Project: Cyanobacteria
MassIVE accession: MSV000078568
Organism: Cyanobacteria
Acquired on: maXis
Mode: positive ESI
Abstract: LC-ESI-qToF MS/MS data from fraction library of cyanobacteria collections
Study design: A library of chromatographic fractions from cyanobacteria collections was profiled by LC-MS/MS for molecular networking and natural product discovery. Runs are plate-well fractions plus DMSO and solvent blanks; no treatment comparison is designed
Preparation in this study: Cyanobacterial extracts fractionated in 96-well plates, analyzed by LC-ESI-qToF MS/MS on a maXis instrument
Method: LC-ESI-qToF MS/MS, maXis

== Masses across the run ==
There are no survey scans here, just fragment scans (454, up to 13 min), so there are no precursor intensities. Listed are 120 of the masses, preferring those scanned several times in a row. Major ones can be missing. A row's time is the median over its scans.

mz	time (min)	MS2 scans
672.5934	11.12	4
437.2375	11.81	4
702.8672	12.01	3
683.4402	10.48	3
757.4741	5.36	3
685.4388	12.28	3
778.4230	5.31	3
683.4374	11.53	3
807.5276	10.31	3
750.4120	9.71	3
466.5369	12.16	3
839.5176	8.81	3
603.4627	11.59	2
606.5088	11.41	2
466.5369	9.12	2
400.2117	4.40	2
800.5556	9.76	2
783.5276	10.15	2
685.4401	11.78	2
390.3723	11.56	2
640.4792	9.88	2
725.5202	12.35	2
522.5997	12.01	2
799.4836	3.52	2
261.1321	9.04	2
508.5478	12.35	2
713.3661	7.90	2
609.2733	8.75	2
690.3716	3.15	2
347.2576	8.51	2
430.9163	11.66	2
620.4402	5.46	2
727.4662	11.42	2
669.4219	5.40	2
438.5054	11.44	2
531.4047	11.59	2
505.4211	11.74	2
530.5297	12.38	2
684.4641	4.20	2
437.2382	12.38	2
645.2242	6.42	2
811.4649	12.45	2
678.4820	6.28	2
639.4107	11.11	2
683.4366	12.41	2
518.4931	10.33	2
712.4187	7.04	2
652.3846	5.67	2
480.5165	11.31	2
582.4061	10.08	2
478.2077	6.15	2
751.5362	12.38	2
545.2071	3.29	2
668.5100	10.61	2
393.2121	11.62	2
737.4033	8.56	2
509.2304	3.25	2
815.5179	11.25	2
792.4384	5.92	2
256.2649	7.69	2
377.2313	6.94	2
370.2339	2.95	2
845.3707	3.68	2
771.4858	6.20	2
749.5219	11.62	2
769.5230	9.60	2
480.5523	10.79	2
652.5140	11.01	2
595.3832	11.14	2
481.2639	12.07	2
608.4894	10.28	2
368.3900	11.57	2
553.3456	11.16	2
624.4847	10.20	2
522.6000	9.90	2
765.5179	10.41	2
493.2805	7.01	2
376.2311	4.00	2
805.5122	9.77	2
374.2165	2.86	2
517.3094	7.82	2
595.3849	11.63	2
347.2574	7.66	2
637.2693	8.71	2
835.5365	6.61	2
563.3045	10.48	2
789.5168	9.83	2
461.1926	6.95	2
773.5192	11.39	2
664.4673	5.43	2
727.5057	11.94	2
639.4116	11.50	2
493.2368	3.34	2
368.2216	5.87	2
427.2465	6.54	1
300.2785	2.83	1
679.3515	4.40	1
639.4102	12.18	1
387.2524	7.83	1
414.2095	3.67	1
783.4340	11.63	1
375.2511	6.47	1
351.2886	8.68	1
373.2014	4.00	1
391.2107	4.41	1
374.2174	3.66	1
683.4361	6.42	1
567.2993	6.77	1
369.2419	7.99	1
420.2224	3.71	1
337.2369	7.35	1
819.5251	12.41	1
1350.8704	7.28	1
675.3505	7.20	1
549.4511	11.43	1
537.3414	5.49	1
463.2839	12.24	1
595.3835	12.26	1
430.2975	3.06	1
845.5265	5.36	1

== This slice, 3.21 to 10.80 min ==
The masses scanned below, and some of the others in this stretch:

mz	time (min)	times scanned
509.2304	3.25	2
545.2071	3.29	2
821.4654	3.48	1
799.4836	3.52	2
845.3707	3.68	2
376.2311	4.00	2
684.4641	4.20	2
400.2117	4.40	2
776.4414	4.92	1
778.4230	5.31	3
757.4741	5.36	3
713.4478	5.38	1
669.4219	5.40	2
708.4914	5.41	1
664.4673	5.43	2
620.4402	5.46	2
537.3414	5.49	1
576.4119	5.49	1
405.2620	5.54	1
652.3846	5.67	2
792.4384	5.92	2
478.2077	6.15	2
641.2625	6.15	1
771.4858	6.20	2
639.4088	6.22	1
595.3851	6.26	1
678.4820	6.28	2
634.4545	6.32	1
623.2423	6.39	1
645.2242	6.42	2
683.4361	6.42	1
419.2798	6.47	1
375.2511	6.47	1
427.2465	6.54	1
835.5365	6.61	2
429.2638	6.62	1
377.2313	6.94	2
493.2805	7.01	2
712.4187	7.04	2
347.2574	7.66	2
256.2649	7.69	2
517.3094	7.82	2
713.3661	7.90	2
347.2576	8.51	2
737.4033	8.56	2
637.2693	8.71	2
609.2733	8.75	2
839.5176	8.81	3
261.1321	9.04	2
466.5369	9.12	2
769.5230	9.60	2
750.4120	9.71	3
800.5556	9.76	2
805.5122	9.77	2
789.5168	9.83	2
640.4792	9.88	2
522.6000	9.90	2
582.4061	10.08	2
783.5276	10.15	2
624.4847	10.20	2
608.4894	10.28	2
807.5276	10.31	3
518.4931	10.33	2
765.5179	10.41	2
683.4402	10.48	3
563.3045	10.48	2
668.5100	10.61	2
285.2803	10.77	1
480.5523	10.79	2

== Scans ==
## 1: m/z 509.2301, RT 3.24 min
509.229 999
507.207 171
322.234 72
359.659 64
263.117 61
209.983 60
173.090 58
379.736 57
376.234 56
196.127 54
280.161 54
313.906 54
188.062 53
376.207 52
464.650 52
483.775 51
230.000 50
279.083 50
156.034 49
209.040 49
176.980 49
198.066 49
Best ion formula, uncertain: C26H39KNaO6+. This ion alone may not settle the call.

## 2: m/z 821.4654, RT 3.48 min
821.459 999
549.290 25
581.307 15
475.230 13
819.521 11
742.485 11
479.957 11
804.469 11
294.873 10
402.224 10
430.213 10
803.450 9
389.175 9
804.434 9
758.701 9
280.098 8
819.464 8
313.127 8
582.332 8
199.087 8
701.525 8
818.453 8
Likely formula C42H66N6O7S ([M+Na]+, ion C42H66N6NaO7S+). This ion alone may not settle the call. Confidence 0.81.
Peaks:
  m/z 742.485 C42H65N5NaO5+
  m/z 803.450 C42H64N6NaO6S+
  m/z 804.434 C42H63N5NaO7S+
  m/z 821.459 precursor

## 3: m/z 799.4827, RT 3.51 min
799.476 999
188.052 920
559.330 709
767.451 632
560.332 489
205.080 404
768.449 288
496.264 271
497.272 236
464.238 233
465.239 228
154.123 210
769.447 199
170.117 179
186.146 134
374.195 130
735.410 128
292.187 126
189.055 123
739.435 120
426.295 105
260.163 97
Comes out with scan 2, and the two masses fit one molecule, C42H66N6O7S, as [M+Na]+ there and [M+H]+ here. That would make the ion C42H67N6O7S+.
Peaks:
  m/z 154.123 C9H16NO+
  m/z 170.117 C9H16NO2+
  m/z 735.410 C41H59N4O6S+
  m/z 767.451 C41H63N6O6S+
  m/z 799.476 precursor

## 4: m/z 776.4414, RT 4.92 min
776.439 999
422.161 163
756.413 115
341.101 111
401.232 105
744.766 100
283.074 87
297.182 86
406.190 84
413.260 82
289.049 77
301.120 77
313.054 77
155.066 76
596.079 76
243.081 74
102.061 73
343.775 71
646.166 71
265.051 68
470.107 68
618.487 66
Best ion formula, uncertain: C44H64NaO10+. The selected precursor is its M+1 isotope peak. Confidence 0.69.

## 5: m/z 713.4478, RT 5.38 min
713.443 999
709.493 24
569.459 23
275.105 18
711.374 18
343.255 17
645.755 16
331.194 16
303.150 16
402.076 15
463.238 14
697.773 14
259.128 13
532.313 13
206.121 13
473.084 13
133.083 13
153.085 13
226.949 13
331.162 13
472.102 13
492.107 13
The ion is C36H66NaO12+. This ion alone may not settle the call.

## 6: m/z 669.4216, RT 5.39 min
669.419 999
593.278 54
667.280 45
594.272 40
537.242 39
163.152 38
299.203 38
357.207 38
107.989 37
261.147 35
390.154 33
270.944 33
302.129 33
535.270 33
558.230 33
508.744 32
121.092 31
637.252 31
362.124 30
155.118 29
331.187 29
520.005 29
The ion is C34H62NaO11+. This ion alone may not settle the call.

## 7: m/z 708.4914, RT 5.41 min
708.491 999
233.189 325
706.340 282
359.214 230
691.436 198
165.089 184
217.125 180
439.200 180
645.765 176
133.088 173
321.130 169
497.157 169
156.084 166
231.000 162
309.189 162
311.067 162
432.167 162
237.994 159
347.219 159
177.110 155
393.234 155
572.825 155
Best ion formula, uncertain: C36H70NO12+. This ion alone may not settle the call. Confidence 0.72.
Peaks:
  m/z 133.088 C6H13O3+
  m/z 165.089 C10H13O2+
  m/z 217.125 C14H17O2+
  m/z 233.189 C16H25O+
  m/z 309.189 C14H29O7+
  m/z 347.219 C21H31O4+
  m/z 708.491 precursor

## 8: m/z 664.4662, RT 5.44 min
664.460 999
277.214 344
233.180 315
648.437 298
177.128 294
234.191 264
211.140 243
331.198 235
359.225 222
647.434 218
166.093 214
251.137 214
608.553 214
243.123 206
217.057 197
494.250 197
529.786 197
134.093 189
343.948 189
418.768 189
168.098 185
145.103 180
Best ion formula, uncertain: C34H66NO11+. This ion alone may not settle the call. Confidence 0.56.
Peaks:
  m/z 145.103 C11H13+
  m/z 177.128 C12H17O+
  m/z 243.123 C12H19O5+
  m/z 277.214 C18H29O2+
  m/z 647.434 C34H63O11+
  m/z 648.437 C33H62NO11+
  m/z 664.460 precursor

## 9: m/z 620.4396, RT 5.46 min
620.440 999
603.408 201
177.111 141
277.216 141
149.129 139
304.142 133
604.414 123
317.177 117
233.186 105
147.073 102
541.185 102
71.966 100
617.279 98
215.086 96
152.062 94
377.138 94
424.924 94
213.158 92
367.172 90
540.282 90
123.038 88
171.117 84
The ion is C32H62NO10+. This scan alone may not settle the call.

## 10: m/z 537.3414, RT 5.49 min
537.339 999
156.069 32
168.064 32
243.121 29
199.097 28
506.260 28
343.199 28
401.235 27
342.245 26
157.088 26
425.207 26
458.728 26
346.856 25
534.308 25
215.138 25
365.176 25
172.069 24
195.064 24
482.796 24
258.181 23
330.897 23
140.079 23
Best ion formula, uncertain: C28H50NaO8+. This scan alone may not settle the call.

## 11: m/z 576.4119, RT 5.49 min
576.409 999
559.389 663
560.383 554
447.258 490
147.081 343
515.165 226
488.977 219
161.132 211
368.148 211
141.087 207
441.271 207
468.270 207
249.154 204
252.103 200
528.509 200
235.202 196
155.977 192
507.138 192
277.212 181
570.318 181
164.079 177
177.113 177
The ion is C30H58NO9+. Confidence 0.95. Likely class: Benzene and substituted derivatives. This scan alone may not settle the call.
Peaks:
  m/z 147.081 C10H11O+
  m/z 161.132 C12H17+
  m/z 177.113 C8H17O4+
  m/z 252.103 C16H14NO2+
  m/z 447.258 C22H39O9+
  m/z 559.389 C30H55O9+
  m/z 560.383 C29H54NO9+
  m/z 576.409 precursor

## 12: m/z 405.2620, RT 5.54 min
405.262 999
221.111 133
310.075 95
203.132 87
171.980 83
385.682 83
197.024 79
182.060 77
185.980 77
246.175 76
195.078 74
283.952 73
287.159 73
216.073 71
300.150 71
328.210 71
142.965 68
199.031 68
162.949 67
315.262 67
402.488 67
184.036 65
The ion is C22H38NaO5+. This scan alone may not settle the call.

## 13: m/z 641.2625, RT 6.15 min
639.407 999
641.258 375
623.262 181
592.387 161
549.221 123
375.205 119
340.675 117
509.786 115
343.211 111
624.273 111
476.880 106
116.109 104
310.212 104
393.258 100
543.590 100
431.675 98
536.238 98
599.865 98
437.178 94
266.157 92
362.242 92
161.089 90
Best ion formula, uncertain: C33H43KN2NaO7+. This ion alone may not settle the call. Much of the strong signal is not assigned to this ion.

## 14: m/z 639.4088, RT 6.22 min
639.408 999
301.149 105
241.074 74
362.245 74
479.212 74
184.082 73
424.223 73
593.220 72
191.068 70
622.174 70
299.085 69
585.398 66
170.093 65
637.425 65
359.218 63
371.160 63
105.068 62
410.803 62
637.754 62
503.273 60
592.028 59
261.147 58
Best ion formula, uncertain: C33H60NaO10+. This ion alone may not settle the call.

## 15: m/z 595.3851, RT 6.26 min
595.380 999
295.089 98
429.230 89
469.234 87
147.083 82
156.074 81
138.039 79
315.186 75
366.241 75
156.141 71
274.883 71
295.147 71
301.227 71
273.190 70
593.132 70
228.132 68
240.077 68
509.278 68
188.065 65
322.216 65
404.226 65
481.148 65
Best ion formula, uncertain: C31H56NaO9+. This ion alone may not settle the call.

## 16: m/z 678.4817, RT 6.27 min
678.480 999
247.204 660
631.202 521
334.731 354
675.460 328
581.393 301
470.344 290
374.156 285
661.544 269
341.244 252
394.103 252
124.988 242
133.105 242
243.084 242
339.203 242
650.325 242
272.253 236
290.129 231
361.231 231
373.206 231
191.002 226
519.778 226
Best ion formula, uncertain: C35H68NO11+. This scan alone may not settle the call. Confidence 0.72.
Peaks:
  m/z 243.084 C11H15O6+
  m/z 247.204 C17H27O+
  m/z 339.203 C15H31O8+
  m/z 341.244 C23H33O2+
  m/z 373.206 C15H33O10+
  m/z 470.344 C26H48NO6+
  m/z 581.393 C29H57O11+
  m/z 678.480 precursor

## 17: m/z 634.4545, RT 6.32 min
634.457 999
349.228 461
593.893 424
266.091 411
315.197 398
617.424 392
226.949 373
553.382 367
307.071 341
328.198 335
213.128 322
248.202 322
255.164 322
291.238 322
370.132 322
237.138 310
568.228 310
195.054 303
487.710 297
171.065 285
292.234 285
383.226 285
Best ion formula, uncertain: C33H64NO10+. This scan alone may not settle the call.

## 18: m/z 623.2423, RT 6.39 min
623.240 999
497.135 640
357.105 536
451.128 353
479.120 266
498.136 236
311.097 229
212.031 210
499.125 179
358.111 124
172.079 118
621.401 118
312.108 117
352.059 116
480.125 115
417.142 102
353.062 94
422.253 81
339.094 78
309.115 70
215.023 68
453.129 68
Tentatively Largazole, CCCCCCCC(=O)SCCC=CC1CC(O)=NCc2nc(cs2)C2=NC(C)(CS2)C(O)=NC(C(C)C)C(=O)O1 (C29H42N4O5S3, [M+H]+). Confidence 0.68.
Ranked candidates for C29H42N4O5S3 [M+H]+:
  Largazole, CCCCCCCC(=O)SCCC=CC1CC(O)=NCc2nc(cs2)C2=NC(C)(CS2)C(O)=NC(C(C)C)C(=O)O1: 0.68
  something else: 0.32
Peaks:
  m/z 172.079 C8H14NOS+
  m/z 352.059 C15H18N3OS3+
  m/z 451.128 C20H27N4O2S3+
  m/z 623.240 precursor

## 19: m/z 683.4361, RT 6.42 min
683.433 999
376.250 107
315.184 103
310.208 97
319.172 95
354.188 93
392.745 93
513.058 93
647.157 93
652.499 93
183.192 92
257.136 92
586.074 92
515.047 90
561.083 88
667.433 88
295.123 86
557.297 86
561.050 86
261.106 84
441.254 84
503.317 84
Best ion formula, uncertain: C35H64NaO11+. This ion alone may not settle the call.

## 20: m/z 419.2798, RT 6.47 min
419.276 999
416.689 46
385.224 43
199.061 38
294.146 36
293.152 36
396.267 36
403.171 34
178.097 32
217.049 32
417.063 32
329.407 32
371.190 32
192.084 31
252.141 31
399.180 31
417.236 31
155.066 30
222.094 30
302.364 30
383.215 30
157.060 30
Best ion formula, uncertain: C23H40NaO5+. This ion alone may not settle the call.

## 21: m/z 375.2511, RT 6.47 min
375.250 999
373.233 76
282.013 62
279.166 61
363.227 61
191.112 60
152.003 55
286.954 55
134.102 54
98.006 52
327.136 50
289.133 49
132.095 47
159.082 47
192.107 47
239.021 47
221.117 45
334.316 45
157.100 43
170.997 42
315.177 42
Best ion formula, uncertain: C21H36NaO4+. This ion alone may not settle the call.

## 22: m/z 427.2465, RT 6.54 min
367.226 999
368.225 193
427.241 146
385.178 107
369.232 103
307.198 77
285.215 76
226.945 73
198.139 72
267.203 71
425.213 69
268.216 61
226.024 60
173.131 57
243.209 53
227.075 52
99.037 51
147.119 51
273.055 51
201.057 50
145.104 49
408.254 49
Likely formula C24H36O5 ([M+Na]+, ion C24H36NaO5+). This scan alone may not settle the call. Confidence 0.88.
Peaks:
  m/z 201.057 C12H9O3+
  m/z 427.241 precursor

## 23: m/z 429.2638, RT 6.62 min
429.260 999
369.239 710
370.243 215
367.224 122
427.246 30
Likely formula C24H38O5 ([M+Na]+, ion C24H38NaO5+). Confidence 0.90.
Peaks:
  m/z 369.239 C22H34NaO3+
  m/z 429.260 precursor

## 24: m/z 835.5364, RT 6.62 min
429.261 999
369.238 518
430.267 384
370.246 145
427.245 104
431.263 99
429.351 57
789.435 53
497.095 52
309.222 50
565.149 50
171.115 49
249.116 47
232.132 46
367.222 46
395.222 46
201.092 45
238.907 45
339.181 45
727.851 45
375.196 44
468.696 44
Appears at about the same time as scan 23, and the two masses fit one molecule, C24H38O5, as [M+Na]+ there and [2M+Na]+ here. That would make the ion C48H76NaO10+.
Peaks:
  m/z 201.092 C13H13O2+
  m/z 367.222 C22H32NaO3+

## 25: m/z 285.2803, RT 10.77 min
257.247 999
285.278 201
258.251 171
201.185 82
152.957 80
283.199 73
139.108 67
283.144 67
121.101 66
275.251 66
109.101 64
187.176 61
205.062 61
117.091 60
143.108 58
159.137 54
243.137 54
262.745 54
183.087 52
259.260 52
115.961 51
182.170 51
Tentatively ethyl hexadecanoate, CCCCCCCCCCCCCCCC(=O)OCC or a related isomer (C18H36O2, [M+H]+). Confidence 0.65. Likely class: Fatty Acyls.
Ranked candidates for C18H36O2 [M+H]+:
  ethyl hexadecanoate, CCCCCCCCCCCCCCCC(=O)OCC: 0.43
  Hexyl laurate, CCCCCCCCCCCC(=O)OCCCCCC: 0.06
  something else: 0.51
Peaks:
  m/z 109.101 C8H13+
  m/z 117.091 C6H13O2+
  m/z 121.101 C9H13+
  m/z 143.108 C8H15O2+
  m/z 159.137 C9H19O2+
  m/z 201.185 C12H25O2+
  m/z 257.247 C16H33O2+
  m/z 259.260 C16H35O2+
  m/z 285.278 precursor

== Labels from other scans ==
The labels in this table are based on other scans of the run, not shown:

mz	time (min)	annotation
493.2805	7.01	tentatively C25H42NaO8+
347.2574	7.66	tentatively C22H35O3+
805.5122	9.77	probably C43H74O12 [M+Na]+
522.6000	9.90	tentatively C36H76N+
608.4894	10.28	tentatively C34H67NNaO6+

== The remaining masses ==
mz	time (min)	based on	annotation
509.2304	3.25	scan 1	tentatively C26H39KNaO6+
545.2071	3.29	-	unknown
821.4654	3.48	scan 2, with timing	probably [M+Na]+ of the molecule that gives 799.4836 (C42H66N6O7S)
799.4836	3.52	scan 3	probably C42H66N6O7S [M+H]+
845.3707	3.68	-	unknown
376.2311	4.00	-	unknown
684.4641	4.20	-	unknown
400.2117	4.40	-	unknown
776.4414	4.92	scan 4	perhaps an isotope peak of C44H64NaO10+
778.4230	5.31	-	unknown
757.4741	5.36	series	probably a PEG-type polymer or detergent, one of a series with steps of C2H4O
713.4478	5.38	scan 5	probably C36H66NaO12+, in a PEG-type series, so probably a contaminant
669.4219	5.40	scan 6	probably C34H62NaO11+, in a PEG-type series, so probably a contaminant
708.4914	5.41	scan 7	tentatively C36H70NO12+
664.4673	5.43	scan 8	tentatively C34H66NO11+
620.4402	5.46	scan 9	probably C32H62NO10+
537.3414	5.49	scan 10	tentatively C28H50NaO8+
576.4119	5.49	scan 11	probably C30H58NO9+
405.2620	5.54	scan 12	probably C22H38NaO5+
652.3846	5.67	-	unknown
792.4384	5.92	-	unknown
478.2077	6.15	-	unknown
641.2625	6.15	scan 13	tentatively C33H43KN2NaO7+ (the spectrum may be mixed)
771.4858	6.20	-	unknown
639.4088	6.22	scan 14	tentatively C33H60NaO10+
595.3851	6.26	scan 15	tentatively C31H56NaO9+
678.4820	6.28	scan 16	tentatively C35H68NO11+
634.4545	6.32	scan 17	tentatively C33H64NO10+
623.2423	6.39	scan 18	tentatively Largazole, C29H42N4O5S3 [M+H]+
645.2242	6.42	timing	probably [M+Na]+ of the molecule that gives 623.2423 (tentatively Largazole)
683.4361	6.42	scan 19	tentatively C35H64NaO11+
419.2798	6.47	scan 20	tentatively C23H40NaO5+
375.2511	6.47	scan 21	tentatively C21H36NaO4+
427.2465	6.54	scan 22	probably C24H36O5 [M+Na]+
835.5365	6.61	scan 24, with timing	probably [2M+Na]+ of the molecule that gives 429.2638 (C24H38O5)
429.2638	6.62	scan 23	probably C24H38O5 [M+Na]+
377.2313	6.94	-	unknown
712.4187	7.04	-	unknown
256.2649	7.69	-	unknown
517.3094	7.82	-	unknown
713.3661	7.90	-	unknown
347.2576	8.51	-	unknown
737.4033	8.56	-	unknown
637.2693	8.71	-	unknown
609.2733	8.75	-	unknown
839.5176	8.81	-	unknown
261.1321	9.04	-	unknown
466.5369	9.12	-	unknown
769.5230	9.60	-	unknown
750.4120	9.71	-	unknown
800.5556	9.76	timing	probably [M+NH4]+ of the molecule that gives 805.5122 (C43H74O12)
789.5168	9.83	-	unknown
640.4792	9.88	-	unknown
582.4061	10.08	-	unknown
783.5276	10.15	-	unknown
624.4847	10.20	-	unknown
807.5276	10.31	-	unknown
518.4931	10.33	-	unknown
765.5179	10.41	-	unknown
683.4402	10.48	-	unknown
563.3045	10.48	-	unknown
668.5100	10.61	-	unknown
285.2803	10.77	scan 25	tentatively ethyl hexadecanoate or an isomer, C18H36O2 [M+H]+
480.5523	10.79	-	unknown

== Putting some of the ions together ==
- At 3.52 min, 2 masses probably come from one molecule, C42H66N6O7S: 799.4836 [M+H]+ and 821.4654 [M+Na]+.
- At 6.39 min, 2 masses probably come from one molecule, tentatively Largazole (C29H42N4O5S3): 623.2423 [M+H]+ and 645.2242 [M+Na]+.
- At 6.62 min, 2 masses probably come from one molecule, C24H38O5: 429.2638 [M+Na]+ and 835.5365 [2M+Na]+.
- At 9.77 min, 2 masses probably come from one molecule, C43H74O12: 805.5122 [M+Na]+ and 800.5556 [M+NH4]+.